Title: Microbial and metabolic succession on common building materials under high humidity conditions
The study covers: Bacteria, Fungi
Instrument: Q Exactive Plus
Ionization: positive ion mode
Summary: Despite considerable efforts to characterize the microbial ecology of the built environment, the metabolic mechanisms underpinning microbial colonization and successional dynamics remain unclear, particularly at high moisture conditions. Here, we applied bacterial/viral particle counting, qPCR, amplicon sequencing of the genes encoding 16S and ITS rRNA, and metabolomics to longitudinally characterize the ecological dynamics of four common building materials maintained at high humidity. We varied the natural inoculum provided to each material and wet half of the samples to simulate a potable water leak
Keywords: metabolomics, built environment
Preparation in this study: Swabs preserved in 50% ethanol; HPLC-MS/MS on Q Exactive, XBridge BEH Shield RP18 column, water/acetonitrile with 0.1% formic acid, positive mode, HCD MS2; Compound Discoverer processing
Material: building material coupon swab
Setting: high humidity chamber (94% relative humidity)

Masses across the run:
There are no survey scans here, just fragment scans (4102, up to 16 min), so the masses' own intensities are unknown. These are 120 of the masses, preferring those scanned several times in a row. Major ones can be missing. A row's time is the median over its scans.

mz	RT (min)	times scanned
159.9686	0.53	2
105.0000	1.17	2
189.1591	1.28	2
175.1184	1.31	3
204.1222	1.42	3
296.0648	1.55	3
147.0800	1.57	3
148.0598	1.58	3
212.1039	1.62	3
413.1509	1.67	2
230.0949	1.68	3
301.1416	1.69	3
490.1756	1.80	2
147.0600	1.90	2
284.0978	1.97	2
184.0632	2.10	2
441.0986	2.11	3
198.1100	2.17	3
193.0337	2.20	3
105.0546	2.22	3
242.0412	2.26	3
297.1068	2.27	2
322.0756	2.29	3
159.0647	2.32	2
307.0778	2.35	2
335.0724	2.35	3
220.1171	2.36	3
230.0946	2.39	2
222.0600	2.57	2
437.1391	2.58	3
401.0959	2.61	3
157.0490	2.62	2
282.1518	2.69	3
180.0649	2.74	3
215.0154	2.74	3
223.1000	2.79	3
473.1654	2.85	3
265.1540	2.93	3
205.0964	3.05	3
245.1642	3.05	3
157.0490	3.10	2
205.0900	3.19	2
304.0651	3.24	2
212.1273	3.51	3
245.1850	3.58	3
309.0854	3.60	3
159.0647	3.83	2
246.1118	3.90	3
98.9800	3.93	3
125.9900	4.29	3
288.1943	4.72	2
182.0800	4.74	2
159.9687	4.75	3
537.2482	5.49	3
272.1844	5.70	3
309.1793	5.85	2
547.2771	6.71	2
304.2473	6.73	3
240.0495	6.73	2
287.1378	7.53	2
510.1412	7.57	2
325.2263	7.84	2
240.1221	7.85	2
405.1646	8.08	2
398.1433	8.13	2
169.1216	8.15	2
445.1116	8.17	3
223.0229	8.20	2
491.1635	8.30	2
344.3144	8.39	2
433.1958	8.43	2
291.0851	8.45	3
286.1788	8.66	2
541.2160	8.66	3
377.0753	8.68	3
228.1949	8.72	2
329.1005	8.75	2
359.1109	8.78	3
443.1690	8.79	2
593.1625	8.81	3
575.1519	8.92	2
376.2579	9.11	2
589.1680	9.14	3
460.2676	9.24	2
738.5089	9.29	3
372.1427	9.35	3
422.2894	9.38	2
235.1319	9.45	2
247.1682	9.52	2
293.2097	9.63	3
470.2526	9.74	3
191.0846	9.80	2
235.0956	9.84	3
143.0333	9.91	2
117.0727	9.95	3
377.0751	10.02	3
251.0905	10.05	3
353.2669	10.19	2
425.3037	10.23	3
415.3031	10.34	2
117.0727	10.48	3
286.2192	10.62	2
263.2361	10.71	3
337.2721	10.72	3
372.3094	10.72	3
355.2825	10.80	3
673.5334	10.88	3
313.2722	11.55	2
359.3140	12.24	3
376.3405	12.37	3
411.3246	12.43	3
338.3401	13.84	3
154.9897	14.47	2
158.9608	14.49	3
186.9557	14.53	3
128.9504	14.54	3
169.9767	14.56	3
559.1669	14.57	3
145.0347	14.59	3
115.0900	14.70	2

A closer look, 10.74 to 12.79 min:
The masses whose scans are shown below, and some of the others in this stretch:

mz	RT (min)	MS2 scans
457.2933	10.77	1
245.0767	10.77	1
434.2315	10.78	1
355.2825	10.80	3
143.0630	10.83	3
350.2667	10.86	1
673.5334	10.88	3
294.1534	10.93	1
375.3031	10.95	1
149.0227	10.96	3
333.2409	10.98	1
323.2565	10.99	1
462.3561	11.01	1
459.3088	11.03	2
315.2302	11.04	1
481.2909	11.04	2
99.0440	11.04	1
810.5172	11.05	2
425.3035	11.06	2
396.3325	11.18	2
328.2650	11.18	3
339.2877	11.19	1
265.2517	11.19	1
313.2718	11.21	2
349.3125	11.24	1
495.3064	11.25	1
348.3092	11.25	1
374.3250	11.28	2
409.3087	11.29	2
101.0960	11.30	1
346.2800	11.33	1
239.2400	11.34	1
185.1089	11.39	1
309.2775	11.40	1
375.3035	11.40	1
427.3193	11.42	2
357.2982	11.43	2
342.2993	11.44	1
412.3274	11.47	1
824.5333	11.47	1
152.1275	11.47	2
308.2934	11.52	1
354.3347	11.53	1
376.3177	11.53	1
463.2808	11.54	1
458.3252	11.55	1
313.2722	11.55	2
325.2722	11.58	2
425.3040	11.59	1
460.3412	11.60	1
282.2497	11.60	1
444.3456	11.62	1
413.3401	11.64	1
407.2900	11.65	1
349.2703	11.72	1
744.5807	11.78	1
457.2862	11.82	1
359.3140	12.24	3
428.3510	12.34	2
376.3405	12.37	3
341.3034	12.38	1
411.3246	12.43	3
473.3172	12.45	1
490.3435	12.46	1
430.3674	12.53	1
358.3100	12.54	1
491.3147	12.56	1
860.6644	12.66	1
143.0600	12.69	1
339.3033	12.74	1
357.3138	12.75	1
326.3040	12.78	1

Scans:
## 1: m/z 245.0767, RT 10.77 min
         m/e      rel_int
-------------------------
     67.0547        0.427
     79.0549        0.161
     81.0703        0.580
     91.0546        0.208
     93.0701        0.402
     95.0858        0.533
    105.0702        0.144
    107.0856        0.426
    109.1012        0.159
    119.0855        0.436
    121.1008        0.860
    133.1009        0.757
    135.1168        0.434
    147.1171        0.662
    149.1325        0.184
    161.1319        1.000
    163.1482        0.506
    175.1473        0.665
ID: Fragments with one fitting formula: 133.1009 C10H13+, 121.1008 C9H13+, 119.0855 C9H11+, 109.1012 C8H13+, 107.0856 C8H11+, 93.0701 C7H9+, 91.0546 C7H7+, 79.0549 C6H7+, 67.0547 C5H7+.

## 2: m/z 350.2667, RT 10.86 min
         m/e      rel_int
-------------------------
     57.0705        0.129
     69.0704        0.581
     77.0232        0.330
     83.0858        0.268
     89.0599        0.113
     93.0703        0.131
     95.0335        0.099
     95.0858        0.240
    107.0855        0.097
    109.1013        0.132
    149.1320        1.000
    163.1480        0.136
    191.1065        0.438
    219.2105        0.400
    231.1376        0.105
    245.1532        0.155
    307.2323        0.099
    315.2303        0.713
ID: C21H36NO3+; most likely C21H32O3 as [M+NH4]+. No structure assigned. (p = 0.90).
Fragment ions: 315.2303 C21H31O2+ (loss of H2O + NH3); 219.2105 C16H27+; 191.1065 C12H15O2+; 163.1480 C12H19+; 149.1320 C11H17+; 109.1013 C8H13+; 107.0855 C8H11+; 95.0858 C7H11+; 93.0703 C7H9+; 83.0858 C6H11+; 77.0232 C2H5O3+; 69.0704 C5H9+; 57.0705 C4H9+
Ranked candidates for C21H32O3 [M+NH4]+: Demethylincisterol A3, CC(C)C(C)C=CC(C)C1CCC2C3=CC(=O)OC3(O)CCC21C: 0.19; Camphosterol A, CC(C=CC(C)C1CCC2C3=CC(=O)OC3CCC21C)C(C)CO: 0.15; Fusariumin C, CCC(C)C(C)C=CC(C)C1CCC2=C(C(=O)O)C(=O)CCC21C: 0.07; not listed: 0.59

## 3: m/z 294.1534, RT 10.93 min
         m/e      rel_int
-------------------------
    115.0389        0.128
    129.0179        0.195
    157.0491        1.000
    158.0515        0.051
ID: Likely Triethyl citrate, CCOC(=O)CC(O)(CC(=O)OCC)C(=O)OCC (C12H20O7, [M+NH4]+). (p = 0.88). Likely class: Carboxylic acids and derivatives.
Fragment ions: 157.0491 C7H9O4+; 129.0179 C5H5O4+; 115.0389 C5H7O3+
Ranked candidates for C12H20O7 [M+NH4]+: Triethyl citrate, CCOC(=O)CC(O)(CC(=O)OCC)C(=O)OCC: 0.88; not listed: 0.12

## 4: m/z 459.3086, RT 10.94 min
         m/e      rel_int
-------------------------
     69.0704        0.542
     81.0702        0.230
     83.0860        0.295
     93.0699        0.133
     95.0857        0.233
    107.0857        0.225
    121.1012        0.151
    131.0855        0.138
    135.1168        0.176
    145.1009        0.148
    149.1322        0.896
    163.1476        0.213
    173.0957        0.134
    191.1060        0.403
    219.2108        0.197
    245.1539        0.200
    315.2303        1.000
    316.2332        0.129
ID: Composition C28H43O5+; not identified further. (p = 0.98). Likely class: Prenol lipids.
Fragment ions: 315.2303 C21H31O2+; 245.1539 C16H21O2+; 219.2108 C16H27+; 191.1060 C12H15O2+; 173.0957 C12H13O+; 163.1476 C12H19+; 149.1322 C11H17+; 145.1009 C11H13+; 135.1168 C10H15+; 131.0855 C10H11+; 121.1012 C9H13+; 107.0857 C8H11+; 95.0857 C7H11+; 93.0699 C7H9+; 83.0860 C6H11+; 81.0702 C6H9+; 69.0704 C5H9+

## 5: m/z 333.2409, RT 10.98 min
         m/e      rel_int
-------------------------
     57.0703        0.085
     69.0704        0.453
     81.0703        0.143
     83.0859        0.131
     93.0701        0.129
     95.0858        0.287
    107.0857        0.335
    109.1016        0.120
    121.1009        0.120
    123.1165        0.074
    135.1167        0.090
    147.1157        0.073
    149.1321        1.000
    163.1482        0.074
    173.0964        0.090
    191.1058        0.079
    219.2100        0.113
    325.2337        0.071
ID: C21H33O3+; most likely C21H32O3 as [M+H]+. No structure assigned. (p = 0.78). Likely class: Prenol lipids.
Fragment ions: 219.2100 C16H27+; 191.1058 C12H15O2+; 173.0964 C12H13O+; 163.1482 C12H19+; 149.1321 C11H17+; 147.1157 C11H15+; 135.1167 C10H15+; 123.1165 C9H15+; 121.1009 C9H13+; 109.1016 C8H13+; 107.0857 C8H11+; 95.0858 C7H11+; 93.0701 C7H9+; 83.0859 C6H11+; 81.0703 C6H9+; 69.0704 C5H9+; 57.0703 C4H9+
Ranked candidates for C21H32O3 [M+H]+: Demethylincisterol A3, CC(C)C(C)C=CC(C)C1CCC2C3=CC(=O)OC3(O)CCC21C: 0.33; Camphosterol A, CC(C=CC(C)C1CCC2C3=CC(=O)OC3CCC21C)C(C)CO: 0.12; Fusariumin C, CCC(C)C(C)C=CC(C)C1CCC2=C(C(=O)O)C(=O)CCC21C: 0.05; Fusosteride A, CC(C)C(C)C=CC(C)C1CCC2=C(CC(=O)O)C(=O)CCC21C: 0.05; not listed: 0.45

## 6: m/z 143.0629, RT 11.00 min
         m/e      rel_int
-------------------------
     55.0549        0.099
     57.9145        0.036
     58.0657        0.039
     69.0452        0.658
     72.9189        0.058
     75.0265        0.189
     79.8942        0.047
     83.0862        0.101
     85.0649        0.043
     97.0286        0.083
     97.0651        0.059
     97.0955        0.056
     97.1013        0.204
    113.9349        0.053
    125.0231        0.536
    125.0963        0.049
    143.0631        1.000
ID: C6H11N2S+; most likely C6H10N2S as [M+H]+. No structure assigned. This scan alone may not settle the call. (p = 0.89).
Fragment ions: 143.0631 precursor; 83.0862 C6H11+ (loss of N2S); 75.0265 C3H7S+ (loss of C3H4N2); 69.0452 C3H5N2+ (loss of C3H6S); 58.0657 C3H8N+ (loss of C3H3NS); 55.0549 C4H7+ (loss of C2H4N2S)
Ranked candidates for C6H10N2S [M+H]+: 3-imidazol-1-ylpropane-1-thiol, SCCCn1ccnc1: 0.17; not listed: 0.83

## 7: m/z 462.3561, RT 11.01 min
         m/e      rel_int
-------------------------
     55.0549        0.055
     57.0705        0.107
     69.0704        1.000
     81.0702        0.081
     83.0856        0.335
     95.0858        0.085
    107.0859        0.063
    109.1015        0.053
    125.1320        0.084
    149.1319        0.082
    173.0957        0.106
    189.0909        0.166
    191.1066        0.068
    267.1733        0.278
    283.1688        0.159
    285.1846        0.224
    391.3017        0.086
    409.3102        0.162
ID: C28H48NO4+; most likely C28H44O4 as [M+NH4]+. No structure assigned. (p = 0.98).
Fragment ions: 409.3102 C28H41O2+ (loss of 2 H2O + NH3); 191.1066 C12H15O2+; 189.0909 C12H13O2+; 173.0957 C12H13O+; 149.1319 C11H17+; 125.1320 C9H17+; 109.1015 C8H13+; 107.0859 C8H11+; 95.0858 C7H11+; 83.0856 C6H11+; 81.0702 C6H9+; 69.0704 C5H9+; 57.0705 C4H9+; 55.0549 C4H7+
Ranked candidates for C28H44O4 [M+NH4]+: 3beta,5alpha,9alpha-trihydroxyergosta-7,22-dien-6-one, CC(C)C(C)C=CC(C)C1CCC2C3=CC(=O)C4(O)CC(O)CCC4(C)C3(O)CCC21C: 0.18; CC(C)C(C)C=CC(C)C1CCC2C1(C)CCC1C23OOC2(C=C3O)CC(O)CCC12C: 0.03; not listed: 0.79

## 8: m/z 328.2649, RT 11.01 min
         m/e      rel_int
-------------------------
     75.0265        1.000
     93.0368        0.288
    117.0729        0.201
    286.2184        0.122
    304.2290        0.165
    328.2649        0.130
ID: Mass differences fit C3H6 to 286.2184. Formula candidates: C19H38NOS+ 0.31.

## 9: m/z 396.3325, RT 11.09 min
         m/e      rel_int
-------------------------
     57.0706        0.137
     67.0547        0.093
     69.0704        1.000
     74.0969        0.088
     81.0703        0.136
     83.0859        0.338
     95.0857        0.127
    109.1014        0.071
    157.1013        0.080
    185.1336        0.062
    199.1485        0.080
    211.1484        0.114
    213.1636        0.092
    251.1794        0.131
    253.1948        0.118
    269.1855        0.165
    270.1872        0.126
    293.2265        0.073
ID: Ion formula probably C28H43O+. The selected precursor is its M+1 isotope peak. (p = 0.52)

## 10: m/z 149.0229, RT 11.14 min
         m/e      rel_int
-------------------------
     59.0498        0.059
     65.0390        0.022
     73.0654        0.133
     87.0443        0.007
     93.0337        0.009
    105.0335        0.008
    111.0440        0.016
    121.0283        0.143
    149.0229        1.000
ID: Composition C8H5O3+; not identified further.

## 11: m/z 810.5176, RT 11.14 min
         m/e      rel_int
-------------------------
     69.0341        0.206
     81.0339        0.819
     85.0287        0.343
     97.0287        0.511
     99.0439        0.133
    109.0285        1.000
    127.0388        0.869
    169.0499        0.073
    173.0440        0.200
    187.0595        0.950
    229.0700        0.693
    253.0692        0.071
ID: Fragments with one fitting formula: 127.0388 C6H7O3+, 109.0285 C6H5O2+, 99.0439 C5H7O2+, 97.0287 C5H5O2+, 85.0287 C4H5O2+, 81.0339 C5H5O+, 69.0341 C4H5O+.

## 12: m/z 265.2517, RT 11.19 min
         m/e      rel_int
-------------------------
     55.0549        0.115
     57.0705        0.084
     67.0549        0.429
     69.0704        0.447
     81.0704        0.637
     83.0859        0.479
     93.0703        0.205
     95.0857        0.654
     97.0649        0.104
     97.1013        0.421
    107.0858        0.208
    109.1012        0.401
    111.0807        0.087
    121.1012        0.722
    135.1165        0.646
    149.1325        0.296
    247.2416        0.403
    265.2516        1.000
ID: Composition C18H33O+; not identified further. (p = 1.00). Likely class: Fatty Acyls.
Fragment ions: 265.2516 precursor; 247.2416 C18H31+ (loss of H2O); 149.1325 C11H17+; 135.1165 C10H15+; 121.1012 C9H13+; 111.0807 C7H11O+; 109.1012 C8H13+; 107.0858 C8H11+; 97.1013 C7H13+; 97.0649 C6H9O+; 95.0857 C7H11+; 93.0703 C7H9+; 83.0859 C6H11+; 81.0704 C6H9+; 69.0704 C5H9+; 67.0549 C5H7+; 57.0705 C4H9+; 55.0549 C4H7+

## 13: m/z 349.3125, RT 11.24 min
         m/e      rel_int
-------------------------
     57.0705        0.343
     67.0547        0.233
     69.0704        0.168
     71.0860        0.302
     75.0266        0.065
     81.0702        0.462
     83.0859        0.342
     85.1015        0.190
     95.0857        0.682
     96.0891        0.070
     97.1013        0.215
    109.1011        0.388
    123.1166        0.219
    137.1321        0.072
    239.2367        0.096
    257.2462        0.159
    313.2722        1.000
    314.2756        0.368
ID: Probably MG 16:0, C19H38O4, as [M+NH4]+. The selected precursor is its M+1 isotope peak. (p = 0.78)

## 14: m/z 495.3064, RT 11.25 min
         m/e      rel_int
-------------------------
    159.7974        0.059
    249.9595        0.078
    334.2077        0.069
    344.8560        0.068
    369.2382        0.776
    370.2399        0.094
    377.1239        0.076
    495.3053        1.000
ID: Ion formula probably C29H44NaO5+. Another ion of the same compound would help confirm this. (p = 0.90).
Fragment ions: 495.3053 precursor; 369.2382 C22H34NaO3+

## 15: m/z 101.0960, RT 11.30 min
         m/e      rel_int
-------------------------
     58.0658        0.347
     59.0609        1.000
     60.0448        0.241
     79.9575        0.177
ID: Ion formula probably C6H13O+. This scan alone may not settle the call. Much of the strong signal is not assigned to this ion.

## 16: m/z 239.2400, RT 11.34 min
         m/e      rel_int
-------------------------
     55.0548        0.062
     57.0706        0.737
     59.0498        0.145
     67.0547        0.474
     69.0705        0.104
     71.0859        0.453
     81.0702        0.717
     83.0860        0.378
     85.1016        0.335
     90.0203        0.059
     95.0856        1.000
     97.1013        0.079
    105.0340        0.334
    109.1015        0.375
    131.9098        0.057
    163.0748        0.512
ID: Unknown.

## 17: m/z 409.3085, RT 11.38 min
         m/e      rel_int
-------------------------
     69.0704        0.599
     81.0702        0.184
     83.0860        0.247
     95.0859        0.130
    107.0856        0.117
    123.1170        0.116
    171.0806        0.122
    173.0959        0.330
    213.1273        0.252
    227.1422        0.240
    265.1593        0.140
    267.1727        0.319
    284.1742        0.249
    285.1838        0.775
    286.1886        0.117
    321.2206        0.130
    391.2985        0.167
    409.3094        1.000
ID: Composition C28H41O2+; not identified further. This scan alone may not settle the call. (p = 0.97).
Fragment ions: 409.3094 precursor; 391.2985 C28H39O+ (loss of H2O); 321.2206 C23H29O+ (loss of C5H12O); 285.1838 C19H25O2+; 267.1727 C19H23O+; 265.1593 C19H21O+; 227.1422 C16H19O+; 213.1273 C15H17O+; 173.0959 C12H13O+; 171.0806 C12H11O+; 123.1170 C9H15+; 107.0856 C8H11+; 95.0859 C7H11+; 83.0860 C6H11+; 81.0702 C6H9+; 69.0704 C5H9+

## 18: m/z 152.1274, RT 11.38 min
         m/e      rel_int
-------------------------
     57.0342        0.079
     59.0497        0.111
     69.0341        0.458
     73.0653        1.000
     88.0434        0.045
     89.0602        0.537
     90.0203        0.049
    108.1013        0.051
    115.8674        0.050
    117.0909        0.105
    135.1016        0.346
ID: Likely 2-(2-Ethoxyethoxy)ethanol, CCOCCOCCO (C6H14O3, [M+NH4]+). (p = 0.77). Likely class: Organooxygen compounds.
Fragment ions: 135.1016 C6H15O3+ (loss of NH3); 117.0909 C6H13O2+ (loss of H2O + NH3); 89.0602 C4H9O2+; 73.0653 C4H9O+ (piece *CCOCC); 69.0341 C4H5O+; 59.0497 C3H7O+; 57.0342 C3H5O+
Ranked candidates for C6H14O3 [M+NH4]+: 2-(2-Ethoxyethoxy)ethanol, CCOCCOCCO: 0.77; not listed: 0.23

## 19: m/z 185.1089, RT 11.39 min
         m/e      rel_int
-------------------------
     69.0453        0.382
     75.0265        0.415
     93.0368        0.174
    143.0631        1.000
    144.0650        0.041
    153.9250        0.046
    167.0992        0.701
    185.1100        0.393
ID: Mass differences fit H2O to 167.0992, C3H6 to 143.0631.

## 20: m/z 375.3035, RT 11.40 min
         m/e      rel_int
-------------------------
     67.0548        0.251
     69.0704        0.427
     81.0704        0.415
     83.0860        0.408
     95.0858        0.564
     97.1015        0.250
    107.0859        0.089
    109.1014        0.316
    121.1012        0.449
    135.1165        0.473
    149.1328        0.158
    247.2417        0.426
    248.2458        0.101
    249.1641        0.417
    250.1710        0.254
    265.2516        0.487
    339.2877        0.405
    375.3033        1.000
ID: Ion formula probably C28H39+. Another ion of the same compound would help confirm this. (p = 0.88).
Fragment ions: 375.3033 precursor; 250.1710 C19H22+•; 249.1641 C19H21+; 247.2417 C18H31+; 149.1328 C11H17+; 135.1165 C10H15+; 121.1012 C9H13+; 109.1014 C8H13+; 107.0859 C8H11+; 97.1015 C7H13+; 95.0858 C7H11+; 83.0860 C6H11+; 81.0704 C6H9+; 69.0704 C5H9+; 67.0548 C5H7+

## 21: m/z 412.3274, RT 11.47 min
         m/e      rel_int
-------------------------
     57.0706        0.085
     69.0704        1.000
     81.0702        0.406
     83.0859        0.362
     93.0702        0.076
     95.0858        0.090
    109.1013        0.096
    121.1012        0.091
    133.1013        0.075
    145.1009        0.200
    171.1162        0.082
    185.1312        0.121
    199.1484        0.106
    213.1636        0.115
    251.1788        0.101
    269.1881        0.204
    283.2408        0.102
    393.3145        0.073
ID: Composition C28H43O2+; not identified further. The selected precursor is its M+1 isotope peak. (p = 0.91)

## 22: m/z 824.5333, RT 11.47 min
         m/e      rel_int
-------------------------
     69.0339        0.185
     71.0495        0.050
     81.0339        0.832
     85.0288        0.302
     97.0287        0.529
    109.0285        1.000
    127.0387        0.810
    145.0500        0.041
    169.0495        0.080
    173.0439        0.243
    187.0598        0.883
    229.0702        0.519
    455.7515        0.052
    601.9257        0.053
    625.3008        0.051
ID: Fragments with one fitting formula: 127.0387 C6H7O3+, 109.0285 C6H5O2+, 97.0287 C5H5O2+, 85.0288 C4H5O2+, 81.0339 C5H5O+, 69.0339 C4H5O+.

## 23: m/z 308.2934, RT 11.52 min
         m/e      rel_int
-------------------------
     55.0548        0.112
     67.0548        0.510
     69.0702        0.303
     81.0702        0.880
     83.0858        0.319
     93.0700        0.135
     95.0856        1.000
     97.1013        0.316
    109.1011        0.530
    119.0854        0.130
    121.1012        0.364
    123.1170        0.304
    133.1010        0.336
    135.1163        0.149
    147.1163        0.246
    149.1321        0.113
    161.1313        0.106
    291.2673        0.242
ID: Composition C20H38NO+; not identified further. (p = 1.00).
Fragment ions: 291.2673 C20H35O+ (loss of NH3); 161.1313 C12H17+; 149.1321 C11H17+; 147.1163 C11H15+; 135.1163 C10H15+; 133.1010 C10H13+; 123.1170 C9H15+; 121.1012 C9H13+; 119.0854 C9H11+; 109.1011 C8H13+; 97.1013 C7H13+; 95.0856 C7H11+; 93.0700 C7H9+; 83.0858 C6H11+; 81.0702 C6H9+; 69.0702 C5H9+; 67.0548 C5H7+; 55.0548 C4H7+

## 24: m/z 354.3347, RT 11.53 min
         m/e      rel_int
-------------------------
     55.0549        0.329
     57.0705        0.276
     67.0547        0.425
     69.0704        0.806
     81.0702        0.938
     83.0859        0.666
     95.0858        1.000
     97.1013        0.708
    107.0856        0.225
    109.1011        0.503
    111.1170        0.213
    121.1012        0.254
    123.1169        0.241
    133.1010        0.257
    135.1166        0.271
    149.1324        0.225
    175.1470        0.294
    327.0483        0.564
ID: Composition C22H44NO2+; not identified further. (p = 1.00).
Fragment ions: 175.1470 C13H19+; 149.1324 C11H17+; 135.1166 C10H15+; 133.1010 C10H13+; 123.1169 C9H15+; 121.1012 C9H13+; 111.1170 C8H15+; 109.1011 C8H13+; 107.0856 C8H11+; 97.1013 C7H13+; 95.0858 C7H11+; 83.0859 C6H11+; 81.0702 C6H9+; 69.0704 C5H9+; 67.0547 C5H7+; 57.0705 C4H9+; 55.0549 C4H7+

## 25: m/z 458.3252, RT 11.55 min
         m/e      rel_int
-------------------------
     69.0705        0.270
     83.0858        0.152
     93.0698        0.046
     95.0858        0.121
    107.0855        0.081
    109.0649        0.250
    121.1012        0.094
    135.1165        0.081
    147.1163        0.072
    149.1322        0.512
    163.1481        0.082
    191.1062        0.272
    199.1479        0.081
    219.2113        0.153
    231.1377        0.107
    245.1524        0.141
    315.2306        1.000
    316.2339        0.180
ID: Composition C28H44NO4+; not identified further. (p = 0.97). Likely class: Prenol lipids.
Fragment ions: 315.2306 C21H31O2+; 245.1524 C16H21O2+; 231.1377 C15H19O2+; 219.2113 C16H27+; 199.1479 C15H19+; 191.1062 C12H15O2+; 163.1481 C12H19+; 149.1322 C11H17+; 147.1163 C11H15+; 135.1165 C10H15+; 121.1012 C9H13+; 109.0649 C7H9O+; 107.0855 C8H11+; 95.0858 C7H11+; 93.0698 C7H9+; 83.0858 C6H11+; 69.0705 C5H9+

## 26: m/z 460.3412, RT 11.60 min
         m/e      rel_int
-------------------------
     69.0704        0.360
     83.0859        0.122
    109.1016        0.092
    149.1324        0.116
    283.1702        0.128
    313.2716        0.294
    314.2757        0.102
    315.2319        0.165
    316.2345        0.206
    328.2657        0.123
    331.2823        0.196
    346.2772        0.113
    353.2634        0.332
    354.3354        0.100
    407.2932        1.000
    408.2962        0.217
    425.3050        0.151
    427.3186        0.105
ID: Ion formula probably C28H46NO4+. (p = 0.89). Likely class: Steroids and steroid derivatives.
Fragment ions: 425.3050 C28H41O3+ (loss of H2O + NH3); 407.2932 C28H39O2+ (loss of 2 H2O + NH3); 331.2823 C19H39O4+; 315.2319 C21H31O2+; 149.1324 C11H17+; 109.1016 C8H13+; 83.0859 C6H11+; 69.0704 C5H9+

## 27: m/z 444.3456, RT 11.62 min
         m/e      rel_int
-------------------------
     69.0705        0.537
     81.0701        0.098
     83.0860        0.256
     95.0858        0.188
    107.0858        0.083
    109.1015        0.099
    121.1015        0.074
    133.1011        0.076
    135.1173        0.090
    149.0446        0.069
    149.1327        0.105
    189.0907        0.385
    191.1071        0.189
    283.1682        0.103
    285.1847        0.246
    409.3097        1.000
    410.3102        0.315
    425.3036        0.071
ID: C28H46NO3+; most likely C28H42O3 as [M+NH4]+. No structure assigned. (p = 0.93).
Fragment ions: 409.3097 C28H41O2+ (loss of H2O + NH3); 285.1847 C19H25O2+; 191.1071 C12H15O2+; 189.0907 C12H13O2+; 149.1327 C11H17+; 135.1173 C10H15+; 133.1011 C10H13+; 121.1015 C9H13+; 109.1015 C8H13+; 107.0858 C8H11+; 95.0858 C7H11+; 83.0860 C6H11+; 81.0701 C6H9+; 69.0705 C5H9+
Ranked candidates for C28H42O3 [M+NH4]+: (14alpha,22e)-14-hydroxyergosta-7,22-diene-3,6-dione, CC(C)C(C)C=CC(C)C1CCC2(O)C3=CC(=O)C4CC(=O)CCC4(C)C3CCC12C: 0.10; not listed: 0.90

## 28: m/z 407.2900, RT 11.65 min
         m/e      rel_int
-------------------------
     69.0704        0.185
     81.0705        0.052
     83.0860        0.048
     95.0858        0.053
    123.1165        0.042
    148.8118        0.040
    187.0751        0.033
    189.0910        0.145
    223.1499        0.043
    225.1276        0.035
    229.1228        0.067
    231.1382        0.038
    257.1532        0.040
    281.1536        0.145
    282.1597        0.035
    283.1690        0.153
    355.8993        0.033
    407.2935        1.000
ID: Fragments with one fitting formula: 123.1165 C9H15+, 95.0858 C7H11+, 83.0860 C6H11+, 81.0705 C6H9+, 69.0704 C5H9+. Formula candidates: C23H39N2O4+ 0.11.

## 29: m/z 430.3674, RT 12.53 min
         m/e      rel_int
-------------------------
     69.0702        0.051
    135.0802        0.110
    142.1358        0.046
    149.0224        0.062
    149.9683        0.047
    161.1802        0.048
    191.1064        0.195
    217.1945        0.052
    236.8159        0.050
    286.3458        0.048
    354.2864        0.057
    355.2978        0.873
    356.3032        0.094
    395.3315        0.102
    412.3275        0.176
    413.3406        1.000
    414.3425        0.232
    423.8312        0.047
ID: Ion formula probably C28H48NO2+. (p = 0.88).
Fragment ions: 413.3406 C28H45O2+ (loss of NH3); 395.3315 C28H43O+ (loss of H2O + NH3); 355.2978 C25H39O+ (loss of C3H9NO); 217.1945 C16H25+; 191.1064 C12H15O2+; 135.0802 C9H11O+; 69.0702 C5H9+

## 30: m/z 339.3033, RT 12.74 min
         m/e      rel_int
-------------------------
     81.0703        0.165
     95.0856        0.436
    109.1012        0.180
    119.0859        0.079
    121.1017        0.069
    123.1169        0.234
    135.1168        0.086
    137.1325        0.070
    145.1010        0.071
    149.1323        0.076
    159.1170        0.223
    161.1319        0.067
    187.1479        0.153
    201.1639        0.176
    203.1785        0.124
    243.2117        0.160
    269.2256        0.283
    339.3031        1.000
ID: Ion formula probably C25H39+. (p = 0.58).
Fragment ions: 339.3031 precursor; 269.2256 C20H29+ (loss of C5H10); 203.1785 C15H23+; 201.1639 C15H21+; 187.1479 C14H19+; 161.1319 C12H17+; 159.1170 C12H15+; 149.1323 C11H17+; 145.1010 C11H13+; 137.1325 C10H17+; 135.1168 C10H15+; 123.1169 C9H15+; 121.1017 C9H13+; 119.0859 C9H11+; 109.1012 C8H13+; 95.0856 C7H11+; 81.0703 C6H9+
Ranked candidates for C25H42O2 [M+H-2H2O]+: CC(=CCCC(C)C1CCC2(C)CC3(O)C(C)CCC3C(C)=CCC12)CO: 0.11; CC(=CCCC(C)C1(O)CCC(C)=CCC=C(C)CCC=C(C)CC1)CO: 0.04; not listed: 0.85

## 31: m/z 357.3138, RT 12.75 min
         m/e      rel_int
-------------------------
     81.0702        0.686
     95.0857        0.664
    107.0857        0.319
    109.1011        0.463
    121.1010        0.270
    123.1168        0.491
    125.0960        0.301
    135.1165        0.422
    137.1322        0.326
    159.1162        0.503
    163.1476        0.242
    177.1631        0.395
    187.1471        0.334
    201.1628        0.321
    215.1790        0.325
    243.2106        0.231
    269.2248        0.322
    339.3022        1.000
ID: C25H41O+; most likely C25H40O as [M+H]+. No structure assigned. (p = 0.71).
Fragment ions: 269.2248 C20H29+ (loss of C5H12O); 243.2106 C18H27+; 215.1790 C16H23+; 201.1628 C15H21+; 187.1471 C14H19+; 177.1631 C13H21+; 163.1476 C12H19+; 159.1162 C12H15+; 137.1322 C10H17+; 135.1165 C10H15+; 125.0960 C8H13O+; 123.1168 C9H15+; 121.1010 C9H13+; 109.1011 C8H13+; 107.0857 C8H11+; 95.0857 C7H11+; 81.0702 C6H9+

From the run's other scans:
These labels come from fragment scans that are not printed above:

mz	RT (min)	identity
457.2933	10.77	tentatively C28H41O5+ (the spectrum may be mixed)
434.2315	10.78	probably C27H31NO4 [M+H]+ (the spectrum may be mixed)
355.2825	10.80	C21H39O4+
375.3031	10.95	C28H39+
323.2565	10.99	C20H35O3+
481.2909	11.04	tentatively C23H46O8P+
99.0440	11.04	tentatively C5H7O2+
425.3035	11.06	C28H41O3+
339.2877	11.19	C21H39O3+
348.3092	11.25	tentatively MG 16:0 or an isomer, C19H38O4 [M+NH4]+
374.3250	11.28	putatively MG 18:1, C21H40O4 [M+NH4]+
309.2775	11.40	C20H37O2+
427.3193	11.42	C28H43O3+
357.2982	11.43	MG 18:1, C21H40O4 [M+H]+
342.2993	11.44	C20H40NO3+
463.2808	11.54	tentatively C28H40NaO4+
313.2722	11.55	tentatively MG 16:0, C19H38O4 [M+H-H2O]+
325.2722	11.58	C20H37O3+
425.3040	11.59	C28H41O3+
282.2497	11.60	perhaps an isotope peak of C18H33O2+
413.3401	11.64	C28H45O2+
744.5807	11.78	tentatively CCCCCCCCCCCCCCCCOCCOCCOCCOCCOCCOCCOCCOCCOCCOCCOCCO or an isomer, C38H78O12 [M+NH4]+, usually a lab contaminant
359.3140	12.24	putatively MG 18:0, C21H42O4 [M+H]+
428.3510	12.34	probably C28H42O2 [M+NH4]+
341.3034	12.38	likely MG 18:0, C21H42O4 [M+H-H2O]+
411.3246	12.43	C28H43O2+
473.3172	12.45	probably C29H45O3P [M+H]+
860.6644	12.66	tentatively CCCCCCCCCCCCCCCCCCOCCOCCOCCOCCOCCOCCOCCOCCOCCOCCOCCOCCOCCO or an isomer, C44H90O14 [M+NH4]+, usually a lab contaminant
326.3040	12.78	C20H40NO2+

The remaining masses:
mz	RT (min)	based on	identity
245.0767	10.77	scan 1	unassigned
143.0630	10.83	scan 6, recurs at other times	probably C6H10N2S [M+H]+ (perhaps background, or a peak's tail)
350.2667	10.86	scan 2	probably C21H32O3 [M+NH4]+
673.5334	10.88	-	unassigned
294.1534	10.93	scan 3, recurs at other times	likely Triethyl citrate, C12H20O7 [M+NH4]+, usually a lab contaminant (perhaps background, or a peak's tail)
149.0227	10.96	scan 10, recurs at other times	probably C8H5O3+ (perhaps background, or a peak's tail)
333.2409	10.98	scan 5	probably C21H32O3 [M+H]+
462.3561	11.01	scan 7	probably C28H44O4 [M+NH4]+
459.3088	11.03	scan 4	C28H43O5+
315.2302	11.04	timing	probably [M+H-H2O]+ of the molecule that gives 333.2409 (C21H32O3)
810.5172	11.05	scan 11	unassigned
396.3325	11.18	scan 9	perhaps an isotope peak of C28H43O+
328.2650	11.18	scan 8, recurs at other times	unassigned (perhaps background, or a peak's tail)
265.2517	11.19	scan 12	C18H33O+
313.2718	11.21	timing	probably [M+H-H2O]+ of the molecule that gives 348.3092 (tentatively MG 16:0 or an isomer)
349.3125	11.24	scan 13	perhaps an isotope peak of C19H42NO4+
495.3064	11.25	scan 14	tentatively C29H44NaO5+
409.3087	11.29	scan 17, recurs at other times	probably C28H41O2+ (perhaps background, or a peak's tail)
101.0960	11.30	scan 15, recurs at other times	tentatively C6H13O+ (the spectrum may be mixed) (perhaps background, or a peak's tail)
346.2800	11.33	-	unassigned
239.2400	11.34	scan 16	unassigned
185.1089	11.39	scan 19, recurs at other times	unassigned (perhaps background, or a peak's tail)
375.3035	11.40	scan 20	tentatively C28H39+
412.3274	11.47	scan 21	perhaps an isotope peak of C28H43O2+
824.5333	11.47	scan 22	unassigned
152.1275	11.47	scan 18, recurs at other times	likely 2-(2-Ethoxyethoxy)ethanol, C6H14O3 [M+NH4]+, usually a lab contaminant (perhaps background, or a peak's tail)
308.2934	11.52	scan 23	C20H38NO+
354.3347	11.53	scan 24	C22H44NO2+
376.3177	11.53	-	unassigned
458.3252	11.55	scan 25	C28H44NO4+
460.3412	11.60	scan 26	tentatively C28H46NO4+
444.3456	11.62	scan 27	probably C28H42O3 [M+NH4]+
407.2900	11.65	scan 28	unassigned
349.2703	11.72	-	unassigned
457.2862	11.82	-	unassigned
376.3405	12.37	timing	probably [M+NH4]+ of the molecule that gives 341.3034 (likely MG 18:0)
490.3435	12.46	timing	probably [M+NH4]+ of the molecule that gives 473.3172 (C29H45O3P)
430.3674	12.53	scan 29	tentatively C28H48NO2+
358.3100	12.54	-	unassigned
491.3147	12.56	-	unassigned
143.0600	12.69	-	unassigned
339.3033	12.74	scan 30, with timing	probably [M+H-H2O]+ of the molecule that gives 357.3138 (C25H40O)
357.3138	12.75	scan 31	probably C25H40O [M+H]+

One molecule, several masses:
- At 10.98 min, 2 masses probably come from one molecule, C21H32O3: 333.2409 [M+H]+ and 315.2302 [M+H-H2O]+.
- At 11.25 min, 2 masses probably come from one molecule, tentatively MG 16:0 or an isomer (C19H38O4): 348.3092 [M+NH4]+ and 313.2718 [M+H-H2O]+.
- At 12.38 min, 2 masses probably come from one molecule, likely MG 18:0 (C21H42O4): 341.3034 [M+H-H2O]+ and 376.3405 [M+NH4]+.
- At 12.45 min, 2 masses probably come from one molecule, C29H45O3P: 473.3172 [M+H]+ and 490.3435 [M+NH4]+.
- At 12.75 min, 2 masses probably come from one molecule, C25H40O: 357.3138 [M+H]+ and 339.3033 [M+H-H2O]+.